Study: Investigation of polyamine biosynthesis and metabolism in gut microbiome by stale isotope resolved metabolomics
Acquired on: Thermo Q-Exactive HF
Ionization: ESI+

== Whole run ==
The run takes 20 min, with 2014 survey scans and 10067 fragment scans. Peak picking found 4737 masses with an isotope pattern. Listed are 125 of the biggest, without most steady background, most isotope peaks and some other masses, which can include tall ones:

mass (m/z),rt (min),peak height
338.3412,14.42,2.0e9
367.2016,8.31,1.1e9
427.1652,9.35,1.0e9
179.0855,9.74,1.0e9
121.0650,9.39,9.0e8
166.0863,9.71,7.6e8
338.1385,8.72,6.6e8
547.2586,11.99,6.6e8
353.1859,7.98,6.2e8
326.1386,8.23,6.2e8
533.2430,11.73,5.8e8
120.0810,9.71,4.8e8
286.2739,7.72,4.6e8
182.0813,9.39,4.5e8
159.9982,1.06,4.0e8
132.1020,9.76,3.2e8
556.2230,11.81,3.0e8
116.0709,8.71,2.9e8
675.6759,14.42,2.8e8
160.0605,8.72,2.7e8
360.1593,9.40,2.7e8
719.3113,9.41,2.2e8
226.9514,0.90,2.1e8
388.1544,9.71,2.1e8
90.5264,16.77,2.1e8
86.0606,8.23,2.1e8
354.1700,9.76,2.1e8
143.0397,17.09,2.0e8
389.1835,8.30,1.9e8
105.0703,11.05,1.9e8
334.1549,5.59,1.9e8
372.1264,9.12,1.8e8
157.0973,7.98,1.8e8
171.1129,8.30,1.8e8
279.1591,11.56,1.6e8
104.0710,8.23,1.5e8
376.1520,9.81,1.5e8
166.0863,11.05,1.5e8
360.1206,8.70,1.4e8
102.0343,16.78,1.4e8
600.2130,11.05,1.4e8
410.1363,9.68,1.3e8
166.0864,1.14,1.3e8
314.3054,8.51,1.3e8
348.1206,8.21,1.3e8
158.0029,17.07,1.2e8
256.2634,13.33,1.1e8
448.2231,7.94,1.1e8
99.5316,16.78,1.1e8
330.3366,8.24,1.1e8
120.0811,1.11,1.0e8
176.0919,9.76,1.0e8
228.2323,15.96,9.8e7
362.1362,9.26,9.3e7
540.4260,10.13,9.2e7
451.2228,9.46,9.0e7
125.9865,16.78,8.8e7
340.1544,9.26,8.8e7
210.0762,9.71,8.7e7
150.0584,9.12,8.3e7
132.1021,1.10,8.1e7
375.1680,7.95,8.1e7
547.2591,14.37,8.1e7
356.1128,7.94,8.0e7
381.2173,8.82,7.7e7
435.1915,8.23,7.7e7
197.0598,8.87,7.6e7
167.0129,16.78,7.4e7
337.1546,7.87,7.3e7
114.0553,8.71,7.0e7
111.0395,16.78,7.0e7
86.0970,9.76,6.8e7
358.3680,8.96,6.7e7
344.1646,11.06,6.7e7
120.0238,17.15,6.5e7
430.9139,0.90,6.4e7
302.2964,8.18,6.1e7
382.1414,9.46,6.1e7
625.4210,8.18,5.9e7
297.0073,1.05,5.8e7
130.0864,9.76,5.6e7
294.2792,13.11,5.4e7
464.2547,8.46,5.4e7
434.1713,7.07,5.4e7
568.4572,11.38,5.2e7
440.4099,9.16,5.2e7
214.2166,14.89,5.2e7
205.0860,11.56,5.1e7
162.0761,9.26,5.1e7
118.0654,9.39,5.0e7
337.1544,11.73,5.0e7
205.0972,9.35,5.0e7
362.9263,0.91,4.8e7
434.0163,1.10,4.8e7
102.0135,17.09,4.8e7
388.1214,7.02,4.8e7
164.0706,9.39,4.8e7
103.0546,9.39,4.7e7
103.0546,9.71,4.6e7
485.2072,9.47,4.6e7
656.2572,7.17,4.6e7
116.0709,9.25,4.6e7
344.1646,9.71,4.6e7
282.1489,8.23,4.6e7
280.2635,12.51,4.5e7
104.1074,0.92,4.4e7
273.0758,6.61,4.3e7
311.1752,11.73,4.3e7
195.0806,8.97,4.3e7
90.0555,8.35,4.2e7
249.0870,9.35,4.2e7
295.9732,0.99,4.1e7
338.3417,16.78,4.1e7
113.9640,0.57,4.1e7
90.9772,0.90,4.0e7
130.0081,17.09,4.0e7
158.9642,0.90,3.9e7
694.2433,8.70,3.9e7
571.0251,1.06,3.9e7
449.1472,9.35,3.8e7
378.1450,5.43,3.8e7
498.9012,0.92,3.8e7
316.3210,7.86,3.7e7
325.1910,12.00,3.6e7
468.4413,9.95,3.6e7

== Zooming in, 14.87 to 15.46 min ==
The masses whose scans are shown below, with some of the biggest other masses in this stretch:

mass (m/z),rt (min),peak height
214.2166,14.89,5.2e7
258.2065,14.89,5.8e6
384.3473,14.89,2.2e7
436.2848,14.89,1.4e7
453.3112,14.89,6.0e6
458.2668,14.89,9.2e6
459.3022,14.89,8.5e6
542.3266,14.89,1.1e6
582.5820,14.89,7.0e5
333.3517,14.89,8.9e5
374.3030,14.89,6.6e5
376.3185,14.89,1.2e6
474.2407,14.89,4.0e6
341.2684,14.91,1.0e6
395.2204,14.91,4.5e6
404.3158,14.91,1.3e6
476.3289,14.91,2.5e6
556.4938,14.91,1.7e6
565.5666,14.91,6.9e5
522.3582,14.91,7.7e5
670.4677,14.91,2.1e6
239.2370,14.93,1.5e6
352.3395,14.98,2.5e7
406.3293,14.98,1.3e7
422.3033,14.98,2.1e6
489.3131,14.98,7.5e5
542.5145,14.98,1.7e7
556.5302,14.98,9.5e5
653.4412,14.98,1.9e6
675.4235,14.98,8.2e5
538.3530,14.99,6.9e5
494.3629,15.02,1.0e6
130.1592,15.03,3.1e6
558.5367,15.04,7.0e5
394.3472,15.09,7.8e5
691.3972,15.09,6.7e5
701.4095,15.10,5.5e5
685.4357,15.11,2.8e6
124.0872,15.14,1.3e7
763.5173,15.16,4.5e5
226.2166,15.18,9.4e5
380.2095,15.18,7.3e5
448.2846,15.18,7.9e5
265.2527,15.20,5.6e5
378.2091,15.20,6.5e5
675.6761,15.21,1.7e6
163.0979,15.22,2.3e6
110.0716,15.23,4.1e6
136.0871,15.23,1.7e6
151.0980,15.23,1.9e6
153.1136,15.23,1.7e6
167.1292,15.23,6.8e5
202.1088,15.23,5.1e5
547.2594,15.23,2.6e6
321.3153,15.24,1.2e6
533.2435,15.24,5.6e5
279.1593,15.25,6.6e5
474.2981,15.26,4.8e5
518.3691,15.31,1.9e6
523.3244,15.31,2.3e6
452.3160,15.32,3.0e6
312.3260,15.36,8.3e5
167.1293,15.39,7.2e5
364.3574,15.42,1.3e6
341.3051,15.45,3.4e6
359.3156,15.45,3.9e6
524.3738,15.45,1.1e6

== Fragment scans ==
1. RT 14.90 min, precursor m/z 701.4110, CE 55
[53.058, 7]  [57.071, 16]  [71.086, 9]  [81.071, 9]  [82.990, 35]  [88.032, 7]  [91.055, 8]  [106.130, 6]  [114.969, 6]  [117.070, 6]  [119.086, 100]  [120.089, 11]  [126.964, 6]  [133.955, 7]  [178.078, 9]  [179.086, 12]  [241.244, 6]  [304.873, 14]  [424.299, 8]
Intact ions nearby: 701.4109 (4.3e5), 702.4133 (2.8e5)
Ion C42H63KO4P+, likely [M+K]+ of C42H63O4P; structure open. This ion alone may not settle the call.
Peak assignments: 57.071 = C4H9+ | 71.086 = C5H11+ | 81.071 = C6H9+ | 91.055 = C7H7+ | 117.070 = C9H9+ | 119.086 = C9H11+ | 179.086 = C14H11+

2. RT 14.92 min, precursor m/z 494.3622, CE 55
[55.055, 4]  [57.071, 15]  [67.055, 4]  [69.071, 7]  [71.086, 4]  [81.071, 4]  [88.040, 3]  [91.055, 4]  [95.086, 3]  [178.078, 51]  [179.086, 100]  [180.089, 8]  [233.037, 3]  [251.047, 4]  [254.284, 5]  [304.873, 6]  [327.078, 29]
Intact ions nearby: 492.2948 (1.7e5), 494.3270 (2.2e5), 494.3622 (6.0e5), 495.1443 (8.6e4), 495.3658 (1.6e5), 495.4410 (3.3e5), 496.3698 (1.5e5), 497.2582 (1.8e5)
Fragments with one fitting formula: 69.071 C5H9+. Ranked ion formulas (unconfirmed): C32H48NO3+, score 0.33; C25H53NO6P+, score 0.13. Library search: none.

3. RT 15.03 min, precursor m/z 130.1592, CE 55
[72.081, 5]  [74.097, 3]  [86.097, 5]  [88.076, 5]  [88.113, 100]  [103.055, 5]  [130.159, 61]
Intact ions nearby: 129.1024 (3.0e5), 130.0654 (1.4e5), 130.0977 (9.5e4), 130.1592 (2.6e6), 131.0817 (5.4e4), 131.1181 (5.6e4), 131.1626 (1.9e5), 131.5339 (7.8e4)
The ion is C8H20N+.
Peak assignments: 72.081 = C4H10N+ (loss of C4H10) | 86.097 = C5H12N+ (loss of C3H8) | 88.113 = C5H14N+ (loss of C3H6) | 130.159 = C8H20N+ precursor

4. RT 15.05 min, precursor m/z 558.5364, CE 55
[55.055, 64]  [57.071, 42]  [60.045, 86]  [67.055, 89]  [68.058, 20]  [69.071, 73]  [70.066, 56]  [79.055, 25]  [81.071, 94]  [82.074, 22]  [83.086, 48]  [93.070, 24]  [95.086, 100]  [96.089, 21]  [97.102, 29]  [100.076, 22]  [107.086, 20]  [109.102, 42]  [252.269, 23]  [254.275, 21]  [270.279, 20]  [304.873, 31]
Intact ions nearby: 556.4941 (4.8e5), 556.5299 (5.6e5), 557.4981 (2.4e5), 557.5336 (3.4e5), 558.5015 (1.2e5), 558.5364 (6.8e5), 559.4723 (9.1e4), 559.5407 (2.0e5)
Fragments with one fitting formula: 109.102 C8H13+, 107.086 C8H11+, 100.076 C5H10NO+, 97.102 C7H13+, 95.086 C7H11+, 93.070 C7H9+, 83.086 C6H11+, 81.071 C6H9+, 79.055 C6H7+, 70.066 C4H8N+, 69.071 C5H9+, 67.055 C5H7+, 60.045 C2H6NO+. Often a marker: 70.066 (proline immonium); isomers are possible. Ranked ion formulas (unconfirmed): C36H68N3O+, score 0.11. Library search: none.

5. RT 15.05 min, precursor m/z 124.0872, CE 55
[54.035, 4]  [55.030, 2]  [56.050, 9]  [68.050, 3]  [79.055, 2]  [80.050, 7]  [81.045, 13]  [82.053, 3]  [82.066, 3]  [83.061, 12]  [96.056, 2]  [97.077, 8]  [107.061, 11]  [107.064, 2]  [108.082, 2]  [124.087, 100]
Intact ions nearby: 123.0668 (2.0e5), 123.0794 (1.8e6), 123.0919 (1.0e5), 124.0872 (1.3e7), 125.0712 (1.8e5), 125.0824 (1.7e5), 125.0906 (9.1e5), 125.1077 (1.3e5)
The ion is C6H10N3+.
Peak assignments: 54.035 = C3H4N+ (loss of C3H6N2) | 55.030 = C2H3N2+ (loss of C4H7N) | 56.050 = C3H6N+ (loss of C3H4N2) | 68.050 = C4H6N+ (loss of C2H4N2) | 80.050 = C5H6N+ (loss of CH4N2) | 81.045 = C4H5N2+ (loss of C2H5N) | 82.066 = C5H8N+ (loss of CH2N2) | 83.061 = C4H7N2+ (loss of C2H3N) | 96.056 = C4H6N3+ (loss of C2H4) | 97.077 = C5H9N2+ (loss of HCN) | 107.061 = C6H7N2+ (loss of NH3) | 124.087 = C6H10N3+ precursor

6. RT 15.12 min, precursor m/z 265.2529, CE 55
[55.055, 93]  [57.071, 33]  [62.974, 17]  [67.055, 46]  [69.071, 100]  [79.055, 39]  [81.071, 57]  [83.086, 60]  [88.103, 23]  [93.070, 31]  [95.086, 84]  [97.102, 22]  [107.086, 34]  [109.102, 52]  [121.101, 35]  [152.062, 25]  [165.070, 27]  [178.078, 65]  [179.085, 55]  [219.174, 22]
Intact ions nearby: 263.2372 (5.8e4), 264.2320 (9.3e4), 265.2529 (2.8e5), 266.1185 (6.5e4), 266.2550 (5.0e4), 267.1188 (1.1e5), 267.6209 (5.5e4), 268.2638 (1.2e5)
The ion is C18H33O+.
Peak assignments: 55.055 = C4H7+ | 57.071 = C4H9+ | 67.055 = C5H7+ (loss of C13H26O) | 69.071 = C5H9+ (loss of C13H24O) | 79.055 = C6H7+ (loss of C12H26O) | 81.071 = C6H9+ (loss of C12H24O) | 83.086 = C6H11+ (loss of C12H22O) | 93.070 = C7H9+ (loss of C11H24O) | 95.086 = C7H11+ (loss of C11H22O) | 97.102 = C7H13+ (loss of C11H20O) | 107.086 = C8H11+ (loss of C10H22O) | 109.102 = C8H13+ (loss of C10H20O) | 121.101 = C9H13+ (loss of C9H20O)

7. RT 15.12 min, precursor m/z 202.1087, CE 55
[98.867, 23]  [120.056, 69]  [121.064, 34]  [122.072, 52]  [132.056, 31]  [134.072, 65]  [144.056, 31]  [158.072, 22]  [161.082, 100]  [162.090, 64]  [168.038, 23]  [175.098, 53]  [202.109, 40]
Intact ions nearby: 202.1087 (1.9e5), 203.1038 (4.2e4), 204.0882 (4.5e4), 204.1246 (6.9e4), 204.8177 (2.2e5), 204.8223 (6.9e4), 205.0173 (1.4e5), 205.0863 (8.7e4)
The ion is C10H12N5+.
Peak assignments: 120.056 = C6H6N3+ (loss of C4H6N2) | 121.064 = C6H7N3+• | 122.072 = C6H8N3+ (loss of C4H4N2) | 132.056 = C7H6N3+ (loss of C3H6N2) | 134.072 = C7H8N3+ (loss of C3H4N2) | 144.056 = C8H6N3+ (loss of C2H6N2) | 158.072 = C9H8N3+ (loss of CH4N2) | 161.082 = C8H9N4+ (loss of C2H3N) | 162.090 = C8H10N4+• | 175.098 = C9H11N4+ (loss of HCN) | 202.109 = C10H12N5+ precursor

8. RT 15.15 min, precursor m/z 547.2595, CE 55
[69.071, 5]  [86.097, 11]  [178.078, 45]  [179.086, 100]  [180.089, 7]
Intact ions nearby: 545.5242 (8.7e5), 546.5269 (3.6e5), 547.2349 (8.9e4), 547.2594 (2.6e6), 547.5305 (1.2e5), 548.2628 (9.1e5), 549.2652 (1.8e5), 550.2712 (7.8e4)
Best ion formula, uncertain: C35H35N2O4+.
Peak assignments: 69.071 = C5H9+ | 86.097 = C5H12N+ | 178.078 = C14H10+• | 179.086 = C14H11+

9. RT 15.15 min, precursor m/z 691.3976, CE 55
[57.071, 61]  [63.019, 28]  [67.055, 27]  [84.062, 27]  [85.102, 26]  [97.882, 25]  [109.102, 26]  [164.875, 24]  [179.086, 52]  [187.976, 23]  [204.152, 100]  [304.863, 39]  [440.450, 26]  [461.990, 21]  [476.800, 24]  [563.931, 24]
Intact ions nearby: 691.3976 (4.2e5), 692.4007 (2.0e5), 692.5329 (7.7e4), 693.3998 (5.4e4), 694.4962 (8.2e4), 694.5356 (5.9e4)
Fragments with one fitting formula: 109.102 C8H13+, 85.102 C6H13+, 67.055 C5H7+. Formula: undetermined. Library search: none.

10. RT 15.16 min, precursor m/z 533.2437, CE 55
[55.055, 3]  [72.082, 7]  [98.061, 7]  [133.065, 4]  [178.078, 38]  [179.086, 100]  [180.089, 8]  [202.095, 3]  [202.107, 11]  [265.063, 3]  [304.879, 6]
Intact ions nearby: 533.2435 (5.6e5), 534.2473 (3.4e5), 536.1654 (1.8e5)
Ion C34H33N2O4+, likely [M+H]+ of C34H32N2O4; structure open.
Possible structures for C34H32N2O4 [M+H]+ (probability): O=C(NCCCCNC(=O)OCC1c2ccccc2-c2ccccc21)OCC1c2ccccc2-c2ccccc21 (in silico) 0.23 | something else 0.77
Peak assignments: 72.082 = C4H10N+ | 98.061 = C5H8NO+ | 178.078 = C14H10+• | 179.086 = C14H11+

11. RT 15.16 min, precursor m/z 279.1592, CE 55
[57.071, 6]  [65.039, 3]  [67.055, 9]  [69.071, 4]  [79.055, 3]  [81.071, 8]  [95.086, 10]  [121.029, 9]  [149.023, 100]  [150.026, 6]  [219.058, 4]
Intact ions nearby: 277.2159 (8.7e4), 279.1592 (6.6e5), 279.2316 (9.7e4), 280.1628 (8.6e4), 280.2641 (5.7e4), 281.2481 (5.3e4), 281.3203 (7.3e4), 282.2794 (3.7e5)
Ion C16H23O4+, likely [M+H]+ of C16H22O4; structure open.
Peak assignments: 57.071 = C4H9+ | 67.055 = C5H7+ | 69.071 = C5H9+ | 81.071 = C6H9+ (loss of C10H14O4) | 95.086 = C7H11+ (loss of C9H12O4) | 121.029 = C7H5O2+ (loss of C9H18O2) | 149.023 = C8H5O3+ (loss of C8H18O)

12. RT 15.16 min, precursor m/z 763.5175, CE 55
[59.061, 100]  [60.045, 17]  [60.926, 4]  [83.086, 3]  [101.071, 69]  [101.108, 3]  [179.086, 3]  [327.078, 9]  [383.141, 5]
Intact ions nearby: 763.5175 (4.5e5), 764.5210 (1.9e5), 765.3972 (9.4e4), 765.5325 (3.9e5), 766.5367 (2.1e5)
Fragments with one fitting formula: 101.071 C4H9N2O+, 60.045 C2H6NO+, 59.061 C2H7N2+. Formula: undetermined. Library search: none.

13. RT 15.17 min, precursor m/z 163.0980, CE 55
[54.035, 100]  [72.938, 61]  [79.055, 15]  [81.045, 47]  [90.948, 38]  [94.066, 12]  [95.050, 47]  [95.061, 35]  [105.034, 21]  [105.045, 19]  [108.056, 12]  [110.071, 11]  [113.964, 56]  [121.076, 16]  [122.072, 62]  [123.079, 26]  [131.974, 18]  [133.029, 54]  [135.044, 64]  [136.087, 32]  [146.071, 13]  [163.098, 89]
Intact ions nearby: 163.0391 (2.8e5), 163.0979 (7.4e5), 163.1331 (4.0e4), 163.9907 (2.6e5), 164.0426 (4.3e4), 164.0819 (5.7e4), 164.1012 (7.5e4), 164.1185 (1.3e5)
The ion is C8H11N4+.
Peak assignments: 54.035 = C3H4N+ (loss of C5H7N3) | 79.055 = C6H7+ (loss of C2H4N4) | 81.045 = C4H5N2+ (loss of C4H6N2) | 94.066 = C6H8N+ (loss of C2H3N3) | 95.061 = C5H7N2+ (loss of C3H4N2) | 105.045 = C6H5N2+ (loss of C2H6N2) | 108.056 = C5H6N3+ (loss of C3H5N) | 110.071 = C5H8N3+ (loss of C3H3N) | 121.076 = C7H9N2+ (loss of CH2N2) | 122.072 = C6H8N3+ (loss of C2H3N) | 123.079 = C6H9N3+• | 136.087 = C7H10N3+ (loss of HCN) | 146.071 = C8H8N3+ (loss of NH3) | 163.098 = C8H11N4+ precursor

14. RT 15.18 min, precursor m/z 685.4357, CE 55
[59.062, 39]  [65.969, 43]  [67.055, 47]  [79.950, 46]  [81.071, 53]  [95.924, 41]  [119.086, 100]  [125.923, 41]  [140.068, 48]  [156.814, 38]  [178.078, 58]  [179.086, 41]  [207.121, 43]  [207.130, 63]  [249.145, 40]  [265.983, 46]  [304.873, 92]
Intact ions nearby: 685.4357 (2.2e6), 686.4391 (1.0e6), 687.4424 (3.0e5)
The ion is C42H63NaO4P+. This ion alone may not settle the call. Much of the strong signal is not assigned to this ion.

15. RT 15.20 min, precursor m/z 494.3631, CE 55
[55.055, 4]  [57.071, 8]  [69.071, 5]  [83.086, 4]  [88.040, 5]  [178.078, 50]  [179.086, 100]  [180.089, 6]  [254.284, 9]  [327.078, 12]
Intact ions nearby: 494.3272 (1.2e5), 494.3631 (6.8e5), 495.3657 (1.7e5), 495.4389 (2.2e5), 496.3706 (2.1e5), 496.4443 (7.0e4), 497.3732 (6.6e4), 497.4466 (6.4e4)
Fragments with one fitting formula: 69.071 C5H9+, 57.071 C4H9+. Formula: undetermined. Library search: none.

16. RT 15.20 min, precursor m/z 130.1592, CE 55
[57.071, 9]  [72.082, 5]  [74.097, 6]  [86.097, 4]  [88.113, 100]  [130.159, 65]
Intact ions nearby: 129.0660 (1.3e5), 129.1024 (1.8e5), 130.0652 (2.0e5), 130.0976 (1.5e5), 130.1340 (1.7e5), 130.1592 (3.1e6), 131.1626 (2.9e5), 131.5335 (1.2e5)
The ion is C8H20N+.
Peak assignments: 57.071 = C4H9+ (loss of C4H11N) | 72.082 = C4H10N+ (loss of C4H10) | 74.097 = C4H12N+ (loss of C4H8) | 86.097 = C5H12N+ (loss of C3H8) | 88.113 = C5H14N+ (loss of C3H6) | 130.159 = C8H20N+ precursor

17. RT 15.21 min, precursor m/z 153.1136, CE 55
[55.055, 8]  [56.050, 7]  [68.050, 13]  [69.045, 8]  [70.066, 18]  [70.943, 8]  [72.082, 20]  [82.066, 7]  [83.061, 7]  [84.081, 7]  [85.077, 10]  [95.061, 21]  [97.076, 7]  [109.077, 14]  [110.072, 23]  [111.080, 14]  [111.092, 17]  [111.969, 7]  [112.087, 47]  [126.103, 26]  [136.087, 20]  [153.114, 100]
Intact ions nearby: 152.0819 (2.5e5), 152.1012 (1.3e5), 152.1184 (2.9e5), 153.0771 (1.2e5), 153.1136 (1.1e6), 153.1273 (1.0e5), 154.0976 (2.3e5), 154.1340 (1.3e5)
The ion is C7H13N4+.
Peak assignments: 55.055 = C4H7+ (loss of C3H6N4) | 56.050 = C3H6N+ (loss of C4H7N3) | 68.050 = C4H6N+ (loss of C3H7N3) | 69.045 = C3H5N2+ (loss of C4H8N2) | 70.066 = C4H8N+ (loss of C3H5N3) | 72.082 = C4H10N+ (loss of C3H3N3) | 82.066 = C5H8N+ (loss of C2H5N3) | 83.061 = C4H7N2+ (loss of C3H6N2) | 84.081 = C5H10N+ (loss of C2H3N3) | 85.077 = C4H9N2+ (loss of C3H4N2) | 95.061 = C5H7N2+ (loss of C2H6N2) | 97.076 = C5H9N2+ (loss of C2H4N2) | 109.077 = C6H9N2+ (loss of CH4N2) | 110.072 = C5H8N3+ (loss of C2H5N) | 111.092 = C6H11N2+ (loss of CH2N2) | 112.087 = C5H10N3+ (loss of C2H3N) | 126.103 = C6H12N3+ (loss of HCN) | 136.087 = C7H10N3+ (loss of NH3) | 153.114 = C7H13N4+ precursor

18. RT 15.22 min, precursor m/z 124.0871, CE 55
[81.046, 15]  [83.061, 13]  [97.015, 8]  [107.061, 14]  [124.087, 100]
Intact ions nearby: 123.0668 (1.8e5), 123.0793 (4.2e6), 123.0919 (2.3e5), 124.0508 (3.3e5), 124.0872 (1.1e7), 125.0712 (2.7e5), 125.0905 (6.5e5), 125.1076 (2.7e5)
The ion is C6H10N3+.
Peak assignments: 81.046 = C4H5N2+ (loss of C2H5N) | 83.061 = C4H7N2+ (loss of C2H3N) | 107.061 = C6H7N2+ (loss of NH3) | 124.087 = C6H10N3+ precursor

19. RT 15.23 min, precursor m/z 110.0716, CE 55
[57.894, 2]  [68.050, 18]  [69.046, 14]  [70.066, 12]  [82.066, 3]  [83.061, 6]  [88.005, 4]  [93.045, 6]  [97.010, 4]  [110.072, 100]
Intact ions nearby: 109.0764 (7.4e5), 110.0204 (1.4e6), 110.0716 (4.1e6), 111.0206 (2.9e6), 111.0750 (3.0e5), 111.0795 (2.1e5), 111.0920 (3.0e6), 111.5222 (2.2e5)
The ion is C5H8N3+.
Peak assignments: 68.050 = C4H6N+ (loss of CH2N2) | 69.046 = C3H5N2+ (loss of C2H3N) | 70.066 = C4H8N+ (loss of CN2) | 83.061 = C4H7N2+ (loss of HCN) | 93.045 = C5H5N2+ (loss of NH3) | 110.072 = C5H8N3+ precursor

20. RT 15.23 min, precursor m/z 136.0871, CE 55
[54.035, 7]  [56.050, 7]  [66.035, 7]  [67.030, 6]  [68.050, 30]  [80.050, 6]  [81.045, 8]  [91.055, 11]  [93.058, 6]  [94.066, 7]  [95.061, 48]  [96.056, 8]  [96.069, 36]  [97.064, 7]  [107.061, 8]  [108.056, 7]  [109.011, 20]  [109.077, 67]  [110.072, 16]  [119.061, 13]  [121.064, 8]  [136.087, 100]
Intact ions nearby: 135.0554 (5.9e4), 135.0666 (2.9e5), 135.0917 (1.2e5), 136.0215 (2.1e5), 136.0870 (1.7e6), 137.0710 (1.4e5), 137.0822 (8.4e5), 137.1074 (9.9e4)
The ion is C7H10N3+.
Peak assignments: 54.035 = C3H4N+ (loss of C4H6N2) | 56.050 = C3H6N+ (loss of C4H4N2) | 66.035 = C4H4N+ (loss of C3H6N2) | 67.030 = C3H3N2+ (loss of C4H7N) | 68.050 = C4H6N+ (loss of C3H4N2) | 80.050 = C5H6N+ (loss of C2H4N2) | 81.045 = C4H5N2+ (loss of C3H5N) | 94.066 = C6H8N+ (loss of CH2N2) | 95.061 = C5H7N2+ (loss of C2H3N) | 96.056 = C4H6N3+ (loss of C3H4) | 107.061 = C6H7N2+ (loss of CH3N) | 108.056 = C5H6N3+ (loss of C2H4) | 109.077 = C6H9N2+ (loss of HCN) | 110.072 = C5H8N3+ (loss of C2H2) | 119.061 = C7H7N2+ (loss of NH3) | 121.064 = C6H7N3+• | 136.087 = C7H10N3+ precursor

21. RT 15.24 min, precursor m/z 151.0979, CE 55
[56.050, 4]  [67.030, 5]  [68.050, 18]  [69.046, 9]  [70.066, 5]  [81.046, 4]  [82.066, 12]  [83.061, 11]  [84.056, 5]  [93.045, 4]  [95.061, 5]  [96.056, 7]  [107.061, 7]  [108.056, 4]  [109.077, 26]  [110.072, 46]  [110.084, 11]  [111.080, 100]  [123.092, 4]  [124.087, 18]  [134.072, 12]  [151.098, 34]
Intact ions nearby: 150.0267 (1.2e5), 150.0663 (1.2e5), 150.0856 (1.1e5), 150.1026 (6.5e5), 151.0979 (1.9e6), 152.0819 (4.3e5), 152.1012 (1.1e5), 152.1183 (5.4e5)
The ion is C7H11N4+.
Peak assignments: 56.050 = C3H6N+ (loss of C4H5N3) | 67.030 = C3H3N2+ (loss of C4H8N2) | 68.050 = C4H6N+ (loss of C3H5N3) | 69.046 = C3H5N2+ (loss of C4H6N2) | 70.066 = C4H8N+ (loss of C3H3N3) | 81.046 = C4H5N2+ (loss of C3H6N2) | 82.066 = C5H8N+ (loss of C2H3N3) | 83.061 = C4H7N2+ (loss of C3H4N2) | 84.056 = C3H6N3+ (loss of C4H5N) | 95.061 = C5H7N2+ (loss of C2H4N2) | 96.056 = C4H6N3+ (loss of C3H5N) | 107.061 = C6H7N2+ (loss of CH4N2) | 108.056 = C5H6N3+ (loss of C2H5N) | 109.077 = C6H9N2+ (loss of CH2N2) | 110.072 = C5H8N3+ (loss of C2H3N) | 124.087 = C6H10N3+ (loss of HCN) | 134.072 = C7H8N3+ (loss of NH3) | 151.098 = C7H11N4+ precursor

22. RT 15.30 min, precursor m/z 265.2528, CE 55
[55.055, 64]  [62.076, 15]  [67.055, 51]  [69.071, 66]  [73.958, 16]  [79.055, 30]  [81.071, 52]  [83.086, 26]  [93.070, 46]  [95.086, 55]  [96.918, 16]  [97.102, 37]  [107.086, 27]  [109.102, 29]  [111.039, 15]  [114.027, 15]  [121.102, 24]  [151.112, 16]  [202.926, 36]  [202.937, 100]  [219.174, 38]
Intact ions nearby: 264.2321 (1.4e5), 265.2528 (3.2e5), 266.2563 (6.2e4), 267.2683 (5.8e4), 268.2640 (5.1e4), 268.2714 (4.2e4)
The ion is C18H33O+.
Peak assignments: 55.055 = C4H7+ | 67.055 = C5H7+ (loss of C13H26O) | 69.071 = C5H9+ (loss of C13H24O) | 79.055 = C6H7+ (loss of C12H26O) | 81.071 = C6H9+ (loss of C12H24O) | 83.086 = C6H11+ (loss of C12H22O) | 93.070 = C7H9+ (loss of C11H24O) | 95.086 = C7H11+ (loss of C11H22O) | 97.102 = C7H13+ (loss of C11H20O) | 107.086 = C8H11+ (loss of C10H22O) | 109.102 = C8H13+ (loss of C10H20O) | 121.102 = C9H13+ (loss of C9H20O) | 151.112 = C10H15O+ (loss of C8H18)

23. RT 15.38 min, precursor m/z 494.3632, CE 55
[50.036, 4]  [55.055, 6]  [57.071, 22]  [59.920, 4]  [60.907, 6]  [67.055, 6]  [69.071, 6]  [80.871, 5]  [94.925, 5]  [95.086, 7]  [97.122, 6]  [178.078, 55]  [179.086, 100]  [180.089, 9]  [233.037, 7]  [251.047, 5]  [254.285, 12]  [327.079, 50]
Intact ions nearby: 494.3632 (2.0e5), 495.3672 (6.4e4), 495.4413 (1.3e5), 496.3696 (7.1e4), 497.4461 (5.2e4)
Fragments with one fitting formula: 95.086 C7H11+, 69.071 C5H9+, 67.055 C5H7+. Formula: undetermined. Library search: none.

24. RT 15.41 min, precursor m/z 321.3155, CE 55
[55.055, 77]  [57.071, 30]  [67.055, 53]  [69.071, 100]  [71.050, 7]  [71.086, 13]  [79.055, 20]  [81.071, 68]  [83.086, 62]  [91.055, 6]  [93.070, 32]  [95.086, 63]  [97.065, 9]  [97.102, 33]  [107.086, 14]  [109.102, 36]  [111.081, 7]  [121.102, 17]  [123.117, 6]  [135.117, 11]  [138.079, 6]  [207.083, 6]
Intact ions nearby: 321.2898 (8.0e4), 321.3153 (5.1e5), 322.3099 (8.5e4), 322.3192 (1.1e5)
Ion C22H41O+, likely [M+H-H2O]+ of C22H42O2; structure open.
Peak assignments: 55.055 = C4H7+ | 57.071 = C4H9+ | 67.055 = C5H7+ | 69.071 = C5H9+ | 71.050 = C4H7O+ | 71.086 = C5H11+ | 79.055 = C6H7+ | 81.071 = C6H9+ | 83.086 = C6H11+ | 91.055 = C7H7+ | 93.070 = C7H9+ | 95.086 = C7H11+ | 97.065 = C6H9O+ | 97.102 = C7H13+ | 107.086 = C8H11+ | 109.102 = C8H13+ | 111.081 = C7H11O+ | 121.102 = C9H13+ | 123.117 = C9H15+ (loss of C13H26O) | 135.117 = C10H15+ (loss of C12H26O)

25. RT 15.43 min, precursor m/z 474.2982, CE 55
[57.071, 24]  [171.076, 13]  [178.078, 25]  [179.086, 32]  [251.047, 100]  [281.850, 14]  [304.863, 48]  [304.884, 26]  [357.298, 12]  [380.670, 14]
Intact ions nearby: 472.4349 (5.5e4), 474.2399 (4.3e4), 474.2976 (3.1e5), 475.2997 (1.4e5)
Ion C29H41NNaO3+, likely [M+Na]+ of C29H41NO3; structure open. This ion alone may not settle the call.
Peak assignments: 57.071 = C4H9+ | 178.078 = C14H10+• | 179.086 = C14H11+

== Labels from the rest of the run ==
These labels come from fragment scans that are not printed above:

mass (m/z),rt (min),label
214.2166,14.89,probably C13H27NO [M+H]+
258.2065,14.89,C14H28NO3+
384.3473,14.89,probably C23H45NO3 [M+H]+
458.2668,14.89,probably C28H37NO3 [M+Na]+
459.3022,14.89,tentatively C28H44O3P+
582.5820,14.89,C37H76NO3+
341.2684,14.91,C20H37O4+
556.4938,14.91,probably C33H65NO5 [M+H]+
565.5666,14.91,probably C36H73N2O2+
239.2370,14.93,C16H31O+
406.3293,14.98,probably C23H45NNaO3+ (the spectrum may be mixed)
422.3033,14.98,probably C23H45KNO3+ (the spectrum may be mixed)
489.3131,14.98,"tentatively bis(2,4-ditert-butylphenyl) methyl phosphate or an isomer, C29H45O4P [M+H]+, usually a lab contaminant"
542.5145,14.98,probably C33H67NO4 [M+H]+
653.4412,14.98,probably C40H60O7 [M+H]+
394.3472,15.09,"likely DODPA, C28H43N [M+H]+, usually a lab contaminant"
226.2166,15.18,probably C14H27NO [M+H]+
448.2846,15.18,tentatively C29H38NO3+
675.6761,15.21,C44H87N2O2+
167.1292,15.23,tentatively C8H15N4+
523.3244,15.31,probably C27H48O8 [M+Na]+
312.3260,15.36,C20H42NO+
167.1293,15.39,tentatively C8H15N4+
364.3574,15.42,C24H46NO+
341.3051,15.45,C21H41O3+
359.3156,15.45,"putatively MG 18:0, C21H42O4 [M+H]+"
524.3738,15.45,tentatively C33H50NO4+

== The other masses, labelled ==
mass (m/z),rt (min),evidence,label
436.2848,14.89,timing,probably [M+H]+ of the molecule that gives 458.2668 (C28H37NO3)
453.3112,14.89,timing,probably [M+NH4]+ of the molecule that gives 458.2668 (C28H37NO3)
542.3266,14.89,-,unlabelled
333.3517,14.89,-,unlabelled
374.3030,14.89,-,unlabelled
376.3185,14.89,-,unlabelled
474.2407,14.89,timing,probably [M+K]+ of the molecule that gives 458.2668 (C28H37NO3)
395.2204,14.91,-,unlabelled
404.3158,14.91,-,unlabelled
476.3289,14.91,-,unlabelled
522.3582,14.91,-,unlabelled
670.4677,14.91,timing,probably [M+NH4]+ of the molecule that gives 653.4412 (C40H60O7)
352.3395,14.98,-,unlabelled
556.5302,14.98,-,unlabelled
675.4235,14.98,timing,probably [M+Na]+ of the molecule that gives 653.4412 (C40H60O7)
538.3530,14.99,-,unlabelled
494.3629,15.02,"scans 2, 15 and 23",unlabelled
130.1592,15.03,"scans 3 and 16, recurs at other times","C8H20N+ (perhaps background, or a peak's tail)"
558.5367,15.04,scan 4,unlabelled
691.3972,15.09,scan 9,unlabelled
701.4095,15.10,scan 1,probably C42H63O4P [M+K]+
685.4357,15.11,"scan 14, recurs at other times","probably C42H63NaO4P+ (the spectrum may be mixed) (perhaps background, or a peak's tail)"
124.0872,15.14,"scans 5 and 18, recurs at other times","C6H10N3+ (perhaps background, or a peak's tail)"
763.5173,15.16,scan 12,unlabelled
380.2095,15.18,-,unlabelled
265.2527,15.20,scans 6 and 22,C18H33O+
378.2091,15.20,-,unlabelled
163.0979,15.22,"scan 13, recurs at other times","C8H11N4+ (perhaps background, or a peak's tail)"
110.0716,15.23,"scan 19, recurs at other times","C5H8N3+ (perhaps background, or a peak's tail)"
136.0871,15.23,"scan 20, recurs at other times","C7H10N3+ (perhaps background, or a peak's tail)"
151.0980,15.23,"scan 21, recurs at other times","C7H11N4+ (perhaps background, or a peak's tail)"
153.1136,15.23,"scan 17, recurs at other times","C7H13N4+ (perhaps background, or a peak's tail)"
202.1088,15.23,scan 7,C10H12N5+
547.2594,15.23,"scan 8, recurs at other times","tentatively C35H35N2O4+ (perhaps background, or a peak's tail)"
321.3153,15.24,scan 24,probably C22H42O2 [M+H-H2O]+
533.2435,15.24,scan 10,probably C34H32N2O4 [M+H]+
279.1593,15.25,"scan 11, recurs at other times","probably C16H22O4 [M+H]+ (perhaps background, or a peak's tail)"
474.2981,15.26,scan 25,probably C29H41NO3 [M+Na]+
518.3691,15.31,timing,probably [M+NH4]+ of the molecule that gives 523.3244 (C27H48O8)
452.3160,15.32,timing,probably [M+H]+ of the molecule that gives 474.2981 (C29H41NO3)

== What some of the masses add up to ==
- At 14.89 min, 4 masses probably come from one molecule, C28H37NO3: 458.2668 [M+Na]+, 436.2848 [M+H]+, 453.3112 [M+NH4]+ and 474.2407 [M+K]+.
- At 14.98 min, 3 masses probably come from one molecule, C40H60O7: 653.4412 [M+H]+, 675.4235 [M+Na]+ and 670.4677 [M+NH4]+.
- At 15.26 min, 2 masses probably come from one molecule, C29H41NO3: 474.2981 [M+Na]+ and 452.3160 [M+H]+.
- At 15.31 min, 2 masses probably come from one molecule, C27H48O8: 523.3244 [M+Na]+ and 518.3691 [M+NH4]+.